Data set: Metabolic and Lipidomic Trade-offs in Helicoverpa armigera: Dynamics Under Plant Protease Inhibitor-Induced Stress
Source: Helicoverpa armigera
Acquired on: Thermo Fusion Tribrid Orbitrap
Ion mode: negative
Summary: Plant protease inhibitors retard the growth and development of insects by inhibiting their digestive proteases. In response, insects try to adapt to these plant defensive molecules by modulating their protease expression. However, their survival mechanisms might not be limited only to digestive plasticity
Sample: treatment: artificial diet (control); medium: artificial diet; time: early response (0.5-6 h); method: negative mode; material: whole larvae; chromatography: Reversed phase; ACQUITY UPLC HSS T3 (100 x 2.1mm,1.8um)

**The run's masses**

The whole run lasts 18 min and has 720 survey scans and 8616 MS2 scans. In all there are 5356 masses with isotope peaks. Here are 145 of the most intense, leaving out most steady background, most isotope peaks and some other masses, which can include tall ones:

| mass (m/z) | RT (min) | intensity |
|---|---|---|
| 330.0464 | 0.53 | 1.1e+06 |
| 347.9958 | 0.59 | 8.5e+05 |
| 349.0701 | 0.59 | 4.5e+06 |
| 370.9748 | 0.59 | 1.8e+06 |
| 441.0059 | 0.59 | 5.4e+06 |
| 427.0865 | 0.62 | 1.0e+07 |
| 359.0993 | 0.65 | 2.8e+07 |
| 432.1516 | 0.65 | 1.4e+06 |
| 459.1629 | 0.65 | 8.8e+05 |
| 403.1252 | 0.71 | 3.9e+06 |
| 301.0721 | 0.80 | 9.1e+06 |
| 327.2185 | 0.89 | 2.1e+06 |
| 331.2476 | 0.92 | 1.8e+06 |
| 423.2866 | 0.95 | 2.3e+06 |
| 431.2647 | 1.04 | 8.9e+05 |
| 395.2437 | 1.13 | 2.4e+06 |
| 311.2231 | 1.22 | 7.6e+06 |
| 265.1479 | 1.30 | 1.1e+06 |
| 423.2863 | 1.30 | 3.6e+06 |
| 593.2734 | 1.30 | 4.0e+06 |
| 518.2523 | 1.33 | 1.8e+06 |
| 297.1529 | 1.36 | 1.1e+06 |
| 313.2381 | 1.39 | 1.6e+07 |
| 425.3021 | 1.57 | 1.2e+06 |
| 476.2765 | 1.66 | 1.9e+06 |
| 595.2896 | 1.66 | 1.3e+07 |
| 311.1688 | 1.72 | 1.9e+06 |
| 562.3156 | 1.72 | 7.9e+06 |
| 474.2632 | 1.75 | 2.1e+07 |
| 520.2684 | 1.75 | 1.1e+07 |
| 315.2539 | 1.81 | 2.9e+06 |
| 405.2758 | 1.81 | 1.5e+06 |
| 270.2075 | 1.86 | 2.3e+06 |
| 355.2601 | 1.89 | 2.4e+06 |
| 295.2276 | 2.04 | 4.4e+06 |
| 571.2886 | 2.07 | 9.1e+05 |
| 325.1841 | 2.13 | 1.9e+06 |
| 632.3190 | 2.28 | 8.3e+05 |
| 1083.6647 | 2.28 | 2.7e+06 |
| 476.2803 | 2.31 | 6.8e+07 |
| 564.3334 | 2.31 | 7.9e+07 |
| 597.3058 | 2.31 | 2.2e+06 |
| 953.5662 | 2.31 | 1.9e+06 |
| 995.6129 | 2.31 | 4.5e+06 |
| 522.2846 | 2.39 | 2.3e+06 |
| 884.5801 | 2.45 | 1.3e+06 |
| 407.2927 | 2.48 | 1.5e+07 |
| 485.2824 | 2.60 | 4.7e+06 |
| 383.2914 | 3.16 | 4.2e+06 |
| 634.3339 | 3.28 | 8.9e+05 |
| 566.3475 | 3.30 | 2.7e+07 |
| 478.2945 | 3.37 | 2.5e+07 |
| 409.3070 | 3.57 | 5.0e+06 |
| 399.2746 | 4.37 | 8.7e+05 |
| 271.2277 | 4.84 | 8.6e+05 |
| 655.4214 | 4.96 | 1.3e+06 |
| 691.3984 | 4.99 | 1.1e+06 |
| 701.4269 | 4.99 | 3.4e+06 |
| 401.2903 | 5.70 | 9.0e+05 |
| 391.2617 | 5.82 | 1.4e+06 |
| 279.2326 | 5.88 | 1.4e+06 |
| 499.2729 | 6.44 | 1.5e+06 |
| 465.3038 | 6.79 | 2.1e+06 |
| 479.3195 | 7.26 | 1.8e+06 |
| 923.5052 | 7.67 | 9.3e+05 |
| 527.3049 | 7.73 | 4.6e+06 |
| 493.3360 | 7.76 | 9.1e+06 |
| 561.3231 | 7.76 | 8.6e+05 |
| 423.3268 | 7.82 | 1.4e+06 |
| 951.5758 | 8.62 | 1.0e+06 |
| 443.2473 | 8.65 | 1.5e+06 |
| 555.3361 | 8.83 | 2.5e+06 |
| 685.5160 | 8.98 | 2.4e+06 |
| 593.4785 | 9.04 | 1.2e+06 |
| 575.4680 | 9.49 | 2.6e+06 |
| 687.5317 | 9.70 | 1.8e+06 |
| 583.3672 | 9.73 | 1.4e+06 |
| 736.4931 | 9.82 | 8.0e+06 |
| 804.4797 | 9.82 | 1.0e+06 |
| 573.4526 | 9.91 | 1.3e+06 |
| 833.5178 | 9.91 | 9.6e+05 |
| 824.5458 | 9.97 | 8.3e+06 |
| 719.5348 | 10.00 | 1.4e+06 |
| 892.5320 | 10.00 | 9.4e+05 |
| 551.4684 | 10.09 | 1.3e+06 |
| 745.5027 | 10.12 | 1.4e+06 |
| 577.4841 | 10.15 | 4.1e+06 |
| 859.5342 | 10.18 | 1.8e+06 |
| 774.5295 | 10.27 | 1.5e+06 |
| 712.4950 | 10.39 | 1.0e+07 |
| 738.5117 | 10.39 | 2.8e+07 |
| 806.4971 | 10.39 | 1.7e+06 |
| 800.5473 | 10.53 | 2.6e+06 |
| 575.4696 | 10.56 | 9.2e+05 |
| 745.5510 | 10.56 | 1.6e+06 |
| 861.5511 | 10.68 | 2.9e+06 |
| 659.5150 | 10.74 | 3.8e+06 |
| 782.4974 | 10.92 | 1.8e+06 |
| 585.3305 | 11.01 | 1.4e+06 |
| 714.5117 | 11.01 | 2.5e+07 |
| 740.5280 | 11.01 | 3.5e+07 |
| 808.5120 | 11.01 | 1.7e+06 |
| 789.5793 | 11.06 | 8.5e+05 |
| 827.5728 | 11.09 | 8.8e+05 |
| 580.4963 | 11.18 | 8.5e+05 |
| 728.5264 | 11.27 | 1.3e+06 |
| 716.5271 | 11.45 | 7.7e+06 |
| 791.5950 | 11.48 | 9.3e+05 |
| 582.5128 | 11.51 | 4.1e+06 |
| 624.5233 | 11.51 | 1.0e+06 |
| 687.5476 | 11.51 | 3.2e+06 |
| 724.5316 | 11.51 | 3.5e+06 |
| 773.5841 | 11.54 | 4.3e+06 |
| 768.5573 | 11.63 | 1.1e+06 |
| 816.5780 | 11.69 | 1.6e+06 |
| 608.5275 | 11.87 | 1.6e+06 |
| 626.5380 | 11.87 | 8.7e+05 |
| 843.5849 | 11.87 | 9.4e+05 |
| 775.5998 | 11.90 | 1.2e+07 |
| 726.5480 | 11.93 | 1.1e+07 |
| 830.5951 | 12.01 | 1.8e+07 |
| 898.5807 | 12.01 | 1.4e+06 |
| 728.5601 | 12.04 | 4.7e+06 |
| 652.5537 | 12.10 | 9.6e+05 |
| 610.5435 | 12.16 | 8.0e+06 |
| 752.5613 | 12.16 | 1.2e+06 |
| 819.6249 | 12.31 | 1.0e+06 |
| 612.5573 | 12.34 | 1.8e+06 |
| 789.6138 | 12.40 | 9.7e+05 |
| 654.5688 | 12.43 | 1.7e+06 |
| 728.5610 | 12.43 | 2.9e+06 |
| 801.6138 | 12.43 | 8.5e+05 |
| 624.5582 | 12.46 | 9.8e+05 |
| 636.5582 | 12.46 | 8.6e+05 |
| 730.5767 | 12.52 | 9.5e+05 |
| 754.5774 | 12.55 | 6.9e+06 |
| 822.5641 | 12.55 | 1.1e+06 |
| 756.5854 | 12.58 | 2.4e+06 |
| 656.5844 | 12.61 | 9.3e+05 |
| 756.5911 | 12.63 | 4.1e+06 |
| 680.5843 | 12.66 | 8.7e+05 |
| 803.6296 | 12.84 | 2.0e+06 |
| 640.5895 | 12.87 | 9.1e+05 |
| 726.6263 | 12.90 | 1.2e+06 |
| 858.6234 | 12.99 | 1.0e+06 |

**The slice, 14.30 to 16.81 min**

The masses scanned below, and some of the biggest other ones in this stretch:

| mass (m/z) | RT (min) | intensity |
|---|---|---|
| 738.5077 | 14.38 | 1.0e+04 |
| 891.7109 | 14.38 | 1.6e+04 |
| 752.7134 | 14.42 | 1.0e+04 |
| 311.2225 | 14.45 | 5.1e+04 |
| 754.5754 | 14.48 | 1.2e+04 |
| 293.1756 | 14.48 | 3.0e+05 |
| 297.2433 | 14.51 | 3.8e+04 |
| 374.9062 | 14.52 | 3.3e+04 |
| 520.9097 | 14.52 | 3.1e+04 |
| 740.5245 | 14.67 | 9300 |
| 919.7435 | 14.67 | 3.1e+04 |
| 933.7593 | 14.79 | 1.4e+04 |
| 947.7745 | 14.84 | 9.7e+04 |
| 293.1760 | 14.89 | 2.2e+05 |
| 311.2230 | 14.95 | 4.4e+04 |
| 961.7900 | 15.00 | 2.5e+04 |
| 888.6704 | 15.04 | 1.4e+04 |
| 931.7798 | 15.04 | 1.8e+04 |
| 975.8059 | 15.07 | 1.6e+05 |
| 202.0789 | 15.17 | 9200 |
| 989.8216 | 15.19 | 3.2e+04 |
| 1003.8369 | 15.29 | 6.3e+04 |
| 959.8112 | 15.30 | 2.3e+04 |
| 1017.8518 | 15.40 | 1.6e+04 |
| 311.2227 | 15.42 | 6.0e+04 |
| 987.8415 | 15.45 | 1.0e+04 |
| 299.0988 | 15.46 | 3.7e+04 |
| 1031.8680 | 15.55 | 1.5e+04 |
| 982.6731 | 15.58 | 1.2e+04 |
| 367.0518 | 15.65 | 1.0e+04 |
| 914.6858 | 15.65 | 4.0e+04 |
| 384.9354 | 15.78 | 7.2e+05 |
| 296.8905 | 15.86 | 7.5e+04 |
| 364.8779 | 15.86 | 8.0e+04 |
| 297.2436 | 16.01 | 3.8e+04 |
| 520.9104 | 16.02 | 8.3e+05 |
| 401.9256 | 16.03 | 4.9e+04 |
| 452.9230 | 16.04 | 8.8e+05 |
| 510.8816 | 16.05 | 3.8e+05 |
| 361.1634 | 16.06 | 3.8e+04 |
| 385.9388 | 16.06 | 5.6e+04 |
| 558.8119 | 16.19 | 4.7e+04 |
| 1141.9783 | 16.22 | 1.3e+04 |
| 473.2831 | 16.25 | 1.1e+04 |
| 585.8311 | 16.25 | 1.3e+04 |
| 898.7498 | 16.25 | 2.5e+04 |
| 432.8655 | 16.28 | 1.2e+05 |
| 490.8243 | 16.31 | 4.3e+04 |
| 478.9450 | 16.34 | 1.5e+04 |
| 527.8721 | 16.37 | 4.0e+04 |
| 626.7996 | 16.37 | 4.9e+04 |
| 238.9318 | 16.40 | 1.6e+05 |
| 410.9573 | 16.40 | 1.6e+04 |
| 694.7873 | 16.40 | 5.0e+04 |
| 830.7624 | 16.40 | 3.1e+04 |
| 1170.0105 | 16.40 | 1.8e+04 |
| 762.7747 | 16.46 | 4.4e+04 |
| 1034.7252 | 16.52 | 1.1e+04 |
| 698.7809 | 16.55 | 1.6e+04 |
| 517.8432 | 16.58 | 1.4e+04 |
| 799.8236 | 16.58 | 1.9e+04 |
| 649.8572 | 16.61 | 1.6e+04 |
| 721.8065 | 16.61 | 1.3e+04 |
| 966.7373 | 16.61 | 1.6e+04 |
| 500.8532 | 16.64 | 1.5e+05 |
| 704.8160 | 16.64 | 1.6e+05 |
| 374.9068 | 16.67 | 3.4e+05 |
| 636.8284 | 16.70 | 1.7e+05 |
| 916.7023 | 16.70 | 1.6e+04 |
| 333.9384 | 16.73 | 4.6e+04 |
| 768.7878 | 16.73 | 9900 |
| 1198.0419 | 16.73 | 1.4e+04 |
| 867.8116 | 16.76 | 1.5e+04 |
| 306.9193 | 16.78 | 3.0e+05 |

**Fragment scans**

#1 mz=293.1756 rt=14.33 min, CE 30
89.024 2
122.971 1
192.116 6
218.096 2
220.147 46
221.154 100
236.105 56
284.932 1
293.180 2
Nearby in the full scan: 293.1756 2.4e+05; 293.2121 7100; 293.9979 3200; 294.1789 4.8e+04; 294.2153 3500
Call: Precursor ion composition C17H25O4-; no structure assigned.
Assigned peaks: 220.147 C14H20O2-•; 221.154 C14H21O2- (loss of C3H4O2); 236.105 C13H16O4-•

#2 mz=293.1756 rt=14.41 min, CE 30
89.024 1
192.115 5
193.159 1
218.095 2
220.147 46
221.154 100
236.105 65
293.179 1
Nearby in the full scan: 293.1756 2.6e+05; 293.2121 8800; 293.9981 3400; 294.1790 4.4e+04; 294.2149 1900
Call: Level 4: C17H25O4-.
Assigned peaks: 220.147 C14H20O2-•; 221.154 C14H21O2- (loss of C3H4O2); 236.105 C13H16O4-•; 293.179 C17H25O4- (precursor)

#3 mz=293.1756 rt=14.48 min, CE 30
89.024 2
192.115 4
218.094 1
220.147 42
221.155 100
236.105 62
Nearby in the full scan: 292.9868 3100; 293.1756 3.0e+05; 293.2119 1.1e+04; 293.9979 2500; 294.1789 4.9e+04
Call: Formula only (level 4): ion C17H25O4-; adduct uncertain.
Assigned peaks: 220.147 C14H20O2-•; 221.155 C14H21O2- (loss of C3H4O2); 236.105 C13H16O4-•

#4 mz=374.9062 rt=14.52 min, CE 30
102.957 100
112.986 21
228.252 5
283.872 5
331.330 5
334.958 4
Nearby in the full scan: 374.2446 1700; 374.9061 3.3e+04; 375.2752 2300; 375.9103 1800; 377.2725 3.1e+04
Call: Likely salt cluster ion: C5H5O10ClNa5-. Confidence 0.89.

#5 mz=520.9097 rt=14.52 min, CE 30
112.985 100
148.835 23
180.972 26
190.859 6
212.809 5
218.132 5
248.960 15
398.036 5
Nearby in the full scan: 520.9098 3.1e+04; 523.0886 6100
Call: Reads as inorganic or metal-containing ion. Confidence 0.80.

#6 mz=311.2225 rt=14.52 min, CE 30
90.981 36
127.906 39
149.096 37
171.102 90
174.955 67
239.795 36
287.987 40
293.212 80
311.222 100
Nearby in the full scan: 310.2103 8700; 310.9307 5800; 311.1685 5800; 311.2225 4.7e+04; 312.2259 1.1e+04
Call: The ion is C18H31O4-.

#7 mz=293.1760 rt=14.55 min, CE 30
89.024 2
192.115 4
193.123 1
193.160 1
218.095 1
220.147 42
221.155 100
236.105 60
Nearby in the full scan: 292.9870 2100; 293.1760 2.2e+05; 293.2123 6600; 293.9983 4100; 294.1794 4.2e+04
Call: Formula only (level 4): ion C17H25O4-; adduct uncertain.
Assigned peaks: 220.147 C14H20O2-•; 221.155 C14H21O2- (loss of C3H4O2); 236.105 C13H16O4-•

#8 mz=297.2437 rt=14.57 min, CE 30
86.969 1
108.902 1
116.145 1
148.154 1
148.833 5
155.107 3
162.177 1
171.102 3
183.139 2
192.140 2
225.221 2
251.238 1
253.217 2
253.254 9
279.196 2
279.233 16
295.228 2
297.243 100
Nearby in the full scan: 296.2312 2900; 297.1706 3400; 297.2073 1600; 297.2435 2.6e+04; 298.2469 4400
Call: The ion is C18H33O3-. Confidence 1.00.
Assigned peaks: 155.107 C9H15O2-; 171.102 C9H15O3-; 183.139 C11H19O2-; 225.221 C15H29O- (loss of C3H4O2); 251.238 C17H31O- (loss of CH2O2); 253.217 C16H29O2- (loss of C2H4O); 253.254 C17H33O- (loss of CO2); 279.233 C18H31O2- (loss of H2O); 297.243 C18H33O3- (precursor)

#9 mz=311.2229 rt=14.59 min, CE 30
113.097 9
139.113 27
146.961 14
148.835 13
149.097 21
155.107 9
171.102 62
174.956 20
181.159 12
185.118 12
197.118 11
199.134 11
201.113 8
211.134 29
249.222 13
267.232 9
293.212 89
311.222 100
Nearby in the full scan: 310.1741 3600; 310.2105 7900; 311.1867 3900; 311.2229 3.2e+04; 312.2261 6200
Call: The ion is C18H31O4-. Confidence 1.00.
Assigned peaks: 113.097 C7H13O-; 139.113 C9H15O-; 149.097 C10H13O-; 155.107 C9H15O2-; 171.102 C9H15O3-; 181.159 C12H21O-; 185.118 C10H17O3-; 197.118 C11H17O3-; 199.134 C11H19O3-; 201.113 C10H17O4-; 211.134 C12H19O3-; 249.222 C17H29O- (loss of CH2O3); 267.232 C17H31O2- (loss of CO2); 293.212 C18H29O3- (loss of H2O); 311.222 C18H31O4- (precursor)

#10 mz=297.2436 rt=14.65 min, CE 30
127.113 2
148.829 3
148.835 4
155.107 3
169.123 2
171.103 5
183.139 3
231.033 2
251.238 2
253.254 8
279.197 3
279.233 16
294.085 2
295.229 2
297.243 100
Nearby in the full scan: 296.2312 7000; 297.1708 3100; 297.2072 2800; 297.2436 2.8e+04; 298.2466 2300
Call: The ion is C18H33O3-. Confidence 1.00.
Assigned peaks: 127.113 C8H15O-; 155.107 C9H15O2-; 169.123 C10H17O2-; 171.103 C9H15O3-; 183.139 C11H19O2-; 251.238 C17H31O- (loss of CH2O2); 253.254 C17H33O- (loss of CO2); 279.233 C18H31O2- (loss of H2O); 297.243 C18H33O3- (precursor)

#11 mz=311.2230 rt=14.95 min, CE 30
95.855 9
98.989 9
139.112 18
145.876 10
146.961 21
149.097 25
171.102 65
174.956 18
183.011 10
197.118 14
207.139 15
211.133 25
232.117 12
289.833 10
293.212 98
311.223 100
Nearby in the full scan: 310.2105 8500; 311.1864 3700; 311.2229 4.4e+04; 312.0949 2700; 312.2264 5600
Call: The ion is C18H31O4-. Confidence 1.00.
Assigned peaks: 139.112 C9H15O-; 149.097 C10H13O-; 171.102 C9H15O3-; 197.118 C11H17O3-; 207.139 C13H19O2-; 211.133 C12H19O3-; 293.212 C18H29O3- (loss of H2O); 311.223 C18H31O4- (precursor)

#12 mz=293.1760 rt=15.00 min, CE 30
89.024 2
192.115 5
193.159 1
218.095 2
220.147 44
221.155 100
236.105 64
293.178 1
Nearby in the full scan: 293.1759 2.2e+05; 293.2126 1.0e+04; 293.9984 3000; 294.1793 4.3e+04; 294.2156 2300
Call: Formula only (level 4): ion C17H25O4-; adduct uncertain.
Assigned peaks: 220.147 C14H20O2-•; 221.155 C14H21O2- (loss of C3H4O2); 236.105 C13H16O4-•; 293.178 C17H25O4- (precursor)

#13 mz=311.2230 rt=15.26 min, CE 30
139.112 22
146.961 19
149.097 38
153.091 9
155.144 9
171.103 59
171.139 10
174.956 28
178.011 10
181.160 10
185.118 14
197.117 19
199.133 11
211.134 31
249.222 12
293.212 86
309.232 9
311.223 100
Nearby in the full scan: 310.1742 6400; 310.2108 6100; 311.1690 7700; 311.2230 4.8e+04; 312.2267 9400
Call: The ion is C18H31O4-. Confidence 1.00.
Assigned peaks: 139.112 C9H15O-; 149.097 C10H13O-; 153.091 C9H13O2-; 155.144 C10H19O-; 171.103 C9H15O3-; 171.139 C10H19O2-; 181.160 C12H21O-; 185.118 C10H17O3-; 197.117 C11H17O3-; 199.133 C11H19O3-; 211.134 C12H19O3-; 249.222 C17H29O- (loss of CH2O3); 293.212 C18H29O3- (loss of H2O); 311.223 C18H31O4- (precursor)

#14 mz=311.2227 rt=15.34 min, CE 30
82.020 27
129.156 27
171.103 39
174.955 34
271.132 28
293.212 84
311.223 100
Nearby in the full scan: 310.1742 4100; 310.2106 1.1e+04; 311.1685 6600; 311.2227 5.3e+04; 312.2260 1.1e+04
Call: The ion is C18H31O4-. Confidence 1.00. Likely class: Fatty Acyls.
Assigned peaks: 171.103 C9H15O3-; 293.212 C18H29O3- (loss of H2O); 311.223 C18H31O4- (precursor)

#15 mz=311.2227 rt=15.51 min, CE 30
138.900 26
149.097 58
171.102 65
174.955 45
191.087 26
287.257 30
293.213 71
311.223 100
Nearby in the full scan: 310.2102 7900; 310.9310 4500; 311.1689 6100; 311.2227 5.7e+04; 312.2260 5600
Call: The ion is C18H31O4-. Confidence 1.00.
Assigned peaks: 149.097 C10H13O-; 171.102 C9H15O3-; 293.213 C18H29O3- (loss of H2O); 311.223 C18H31O4- (precursor)

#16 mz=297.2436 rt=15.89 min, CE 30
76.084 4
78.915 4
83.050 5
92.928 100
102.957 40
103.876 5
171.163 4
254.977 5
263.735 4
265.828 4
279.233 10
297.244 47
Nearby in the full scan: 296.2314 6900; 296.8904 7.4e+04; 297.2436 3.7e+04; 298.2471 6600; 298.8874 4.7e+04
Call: Reads as inorganic or metal-containing ion. Confidence 0.80. The spectrum may be mixed.

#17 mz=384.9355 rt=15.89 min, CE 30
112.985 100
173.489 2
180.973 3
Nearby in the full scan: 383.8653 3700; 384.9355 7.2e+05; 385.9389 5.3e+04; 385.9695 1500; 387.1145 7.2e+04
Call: Likely salt cluster ion: C6O6F9Na2-. Confidence 0.96.

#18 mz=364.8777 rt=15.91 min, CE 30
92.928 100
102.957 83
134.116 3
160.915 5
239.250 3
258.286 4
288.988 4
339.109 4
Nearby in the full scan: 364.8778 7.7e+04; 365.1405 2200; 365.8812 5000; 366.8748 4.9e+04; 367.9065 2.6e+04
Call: Reads as inorganic or metal-containing ion. Confidence 0.80.

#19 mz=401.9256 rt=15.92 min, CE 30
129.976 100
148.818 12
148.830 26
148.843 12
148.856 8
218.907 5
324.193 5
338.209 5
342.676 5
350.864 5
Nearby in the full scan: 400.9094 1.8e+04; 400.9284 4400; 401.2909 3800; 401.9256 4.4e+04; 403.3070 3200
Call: Reads as inorganic or metal-containing ion. Confidence 0.80.

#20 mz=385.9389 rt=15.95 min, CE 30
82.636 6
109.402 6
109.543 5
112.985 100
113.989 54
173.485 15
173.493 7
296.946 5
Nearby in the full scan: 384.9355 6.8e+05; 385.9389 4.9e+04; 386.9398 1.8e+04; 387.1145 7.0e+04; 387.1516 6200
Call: Reads as inorganic or metal-containing ion. This scan alone may not settle the call. Confidence 0.78.

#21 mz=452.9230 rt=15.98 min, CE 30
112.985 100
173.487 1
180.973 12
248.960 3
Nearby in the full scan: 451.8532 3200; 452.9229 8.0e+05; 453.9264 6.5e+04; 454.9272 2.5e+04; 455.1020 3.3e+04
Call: Likely salt cluster ion: C7H7O14Na6-. Confidence 0.96.

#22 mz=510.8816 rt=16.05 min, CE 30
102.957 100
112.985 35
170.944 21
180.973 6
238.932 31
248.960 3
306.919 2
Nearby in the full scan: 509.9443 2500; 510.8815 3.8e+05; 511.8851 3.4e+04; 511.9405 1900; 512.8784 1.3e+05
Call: Reads as inorganic or metal-containing ion. Confidence 0.80.

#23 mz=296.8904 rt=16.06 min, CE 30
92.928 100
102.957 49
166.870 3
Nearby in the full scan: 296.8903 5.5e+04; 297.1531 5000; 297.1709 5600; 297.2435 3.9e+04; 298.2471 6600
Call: Likely salt cluster ion: C3H3O6Cl2Na4-. This scan alone may not settle the call. Confidence 0.93.

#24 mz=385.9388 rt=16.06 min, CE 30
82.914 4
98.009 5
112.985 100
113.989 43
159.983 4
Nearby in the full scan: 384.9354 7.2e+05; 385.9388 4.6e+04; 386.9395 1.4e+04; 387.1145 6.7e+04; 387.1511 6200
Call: Reads as inorganic or metal-containing ion. This scan alone may not settle the call. Confidence 0.78.

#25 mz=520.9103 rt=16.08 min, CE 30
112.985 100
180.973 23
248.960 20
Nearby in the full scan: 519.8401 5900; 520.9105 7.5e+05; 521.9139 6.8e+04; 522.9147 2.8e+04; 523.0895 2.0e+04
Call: Reads as inorganic or metal-containing ion. Confidence 0.80.

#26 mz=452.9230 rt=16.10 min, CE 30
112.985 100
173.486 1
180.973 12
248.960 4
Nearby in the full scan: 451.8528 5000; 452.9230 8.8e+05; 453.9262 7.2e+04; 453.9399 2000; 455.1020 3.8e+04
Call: Likely salt cluster ion: C7H7O14Na6-. Confidence 0.96.

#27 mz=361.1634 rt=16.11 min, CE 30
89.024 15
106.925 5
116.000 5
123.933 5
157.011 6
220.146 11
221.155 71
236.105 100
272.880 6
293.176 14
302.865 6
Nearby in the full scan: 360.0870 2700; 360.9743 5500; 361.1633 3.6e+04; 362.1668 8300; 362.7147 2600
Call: [M-H+HCOONa]- of C17H26O4; best candidate, uncertain: CC(C)(C)C1=CC(O)(CCC(=O)O)C=C(C(C)(C)C)C1=O. Another ion of the same compound would help confirm this. Confidence 0.63.
Assigned peaks: 89.024 C3H5O3-; 157.011 C4H6NaO5-; 220.146 C14H20O2-•; 221.155 C14H21O2-; 236.105 C13H16O4-•; 293.176 C17H25O4- (loss of CHNaO2)

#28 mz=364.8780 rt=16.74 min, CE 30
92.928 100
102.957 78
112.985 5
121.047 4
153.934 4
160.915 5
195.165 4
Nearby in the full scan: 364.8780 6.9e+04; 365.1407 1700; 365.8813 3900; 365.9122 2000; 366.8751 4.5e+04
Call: Reads as inorganic or metal-containing ion. Confidence 0.80.

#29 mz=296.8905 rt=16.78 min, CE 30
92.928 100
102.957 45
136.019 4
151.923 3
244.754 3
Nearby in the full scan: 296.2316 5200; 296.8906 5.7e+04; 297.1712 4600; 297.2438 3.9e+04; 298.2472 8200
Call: Likely salt cluster ion: C3H3O6Cl2Na4-. This scan alone may not settle the call. Confidence 0.93.

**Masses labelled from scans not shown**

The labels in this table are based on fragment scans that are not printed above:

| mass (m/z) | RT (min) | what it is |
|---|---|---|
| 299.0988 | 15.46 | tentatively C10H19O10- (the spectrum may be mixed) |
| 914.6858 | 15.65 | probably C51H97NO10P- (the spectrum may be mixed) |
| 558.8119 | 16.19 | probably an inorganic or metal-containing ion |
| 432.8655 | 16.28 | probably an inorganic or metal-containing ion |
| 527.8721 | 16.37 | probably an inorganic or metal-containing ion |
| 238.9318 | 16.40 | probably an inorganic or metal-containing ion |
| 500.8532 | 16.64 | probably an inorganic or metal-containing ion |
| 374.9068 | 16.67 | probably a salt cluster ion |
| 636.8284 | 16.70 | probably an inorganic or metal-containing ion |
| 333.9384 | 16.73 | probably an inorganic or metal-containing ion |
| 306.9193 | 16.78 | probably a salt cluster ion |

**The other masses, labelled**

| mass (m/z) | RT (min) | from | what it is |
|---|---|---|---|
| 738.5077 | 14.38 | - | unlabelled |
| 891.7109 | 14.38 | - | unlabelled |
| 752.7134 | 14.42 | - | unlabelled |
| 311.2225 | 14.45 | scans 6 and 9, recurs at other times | probably C18H31O4- (perhaps background, or a peak's tail) |
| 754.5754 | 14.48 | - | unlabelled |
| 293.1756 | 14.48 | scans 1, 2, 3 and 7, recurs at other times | C17H25O4- (perhaps background, or a peak's tail) |
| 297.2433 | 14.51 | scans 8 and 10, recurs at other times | C18H33O3- (perhaps background, or a peak's tail) |
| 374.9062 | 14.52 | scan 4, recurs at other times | probably a salt cluster ion (perhaps background, or a peak's tail) |
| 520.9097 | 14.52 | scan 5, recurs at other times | probably an inorganic or metal-containing ion (perhaps background, or a peak's tail) |
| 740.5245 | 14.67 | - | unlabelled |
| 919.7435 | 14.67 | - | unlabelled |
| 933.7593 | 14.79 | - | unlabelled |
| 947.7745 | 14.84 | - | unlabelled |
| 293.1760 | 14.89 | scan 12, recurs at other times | C17H25O4- (perhaps background, or a peak's tail) |
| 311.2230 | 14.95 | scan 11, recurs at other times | C18H31O4- (perhaps background, or a peak's tail) |
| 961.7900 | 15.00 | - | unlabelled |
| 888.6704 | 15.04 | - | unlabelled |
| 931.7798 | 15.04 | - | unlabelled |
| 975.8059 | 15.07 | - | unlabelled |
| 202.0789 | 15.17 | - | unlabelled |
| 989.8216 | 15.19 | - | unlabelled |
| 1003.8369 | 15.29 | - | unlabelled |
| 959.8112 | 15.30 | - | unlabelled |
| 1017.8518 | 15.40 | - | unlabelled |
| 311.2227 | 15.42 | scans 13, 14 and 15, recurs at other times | C18H31O4- (perhaps background, or a peak's tail) |
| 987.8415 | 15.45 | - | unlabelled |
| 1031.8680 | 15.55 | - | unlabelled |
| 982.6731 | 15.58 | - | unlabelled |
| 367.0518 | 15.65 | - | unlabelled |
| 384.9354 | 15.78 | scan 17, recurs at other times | probably a salt cluster ion (perhaps background, or a peak's tail) |
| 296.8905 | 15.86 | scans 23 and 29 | probably a salt cluster ion |
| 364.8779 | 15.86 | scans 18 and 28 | probably an inorganic or metal-containing ion |
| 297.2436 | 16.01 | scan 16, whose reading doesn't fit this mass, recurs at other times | unlabelled (perhaps background, or a peak's tail) |
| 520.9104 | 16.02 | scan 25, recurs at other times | probably an inorganic or metal-containing ion (perhaps background, or a peak's tail) |
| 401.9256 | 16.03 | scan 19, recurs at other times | probably an inorganic or metal-containing ion (perhaps background, or a peak's tail) |
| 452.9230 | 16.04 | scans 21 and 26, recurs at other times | probably a salt cluster ion (perhaps background, or a peak's tail) |
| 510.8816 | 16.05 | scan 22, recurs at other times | probably an inorganic or metal-containing ion (perhaps background, or a peak's tail) |
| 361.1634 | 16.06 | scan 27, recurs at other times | tentatively CC(C)(C)C1=CC(O)(CCC(=O)O)C=C(C(C)(C)C)C1=O, C17H26O4 [M-H+HCOONa]-, usually a lab contaminant (perhaps background, or a peak's tail) |
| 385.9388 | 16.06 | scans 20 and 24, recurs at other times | probably an inorganic or metal-containing ion (perhaps background, or a peak's tail) |
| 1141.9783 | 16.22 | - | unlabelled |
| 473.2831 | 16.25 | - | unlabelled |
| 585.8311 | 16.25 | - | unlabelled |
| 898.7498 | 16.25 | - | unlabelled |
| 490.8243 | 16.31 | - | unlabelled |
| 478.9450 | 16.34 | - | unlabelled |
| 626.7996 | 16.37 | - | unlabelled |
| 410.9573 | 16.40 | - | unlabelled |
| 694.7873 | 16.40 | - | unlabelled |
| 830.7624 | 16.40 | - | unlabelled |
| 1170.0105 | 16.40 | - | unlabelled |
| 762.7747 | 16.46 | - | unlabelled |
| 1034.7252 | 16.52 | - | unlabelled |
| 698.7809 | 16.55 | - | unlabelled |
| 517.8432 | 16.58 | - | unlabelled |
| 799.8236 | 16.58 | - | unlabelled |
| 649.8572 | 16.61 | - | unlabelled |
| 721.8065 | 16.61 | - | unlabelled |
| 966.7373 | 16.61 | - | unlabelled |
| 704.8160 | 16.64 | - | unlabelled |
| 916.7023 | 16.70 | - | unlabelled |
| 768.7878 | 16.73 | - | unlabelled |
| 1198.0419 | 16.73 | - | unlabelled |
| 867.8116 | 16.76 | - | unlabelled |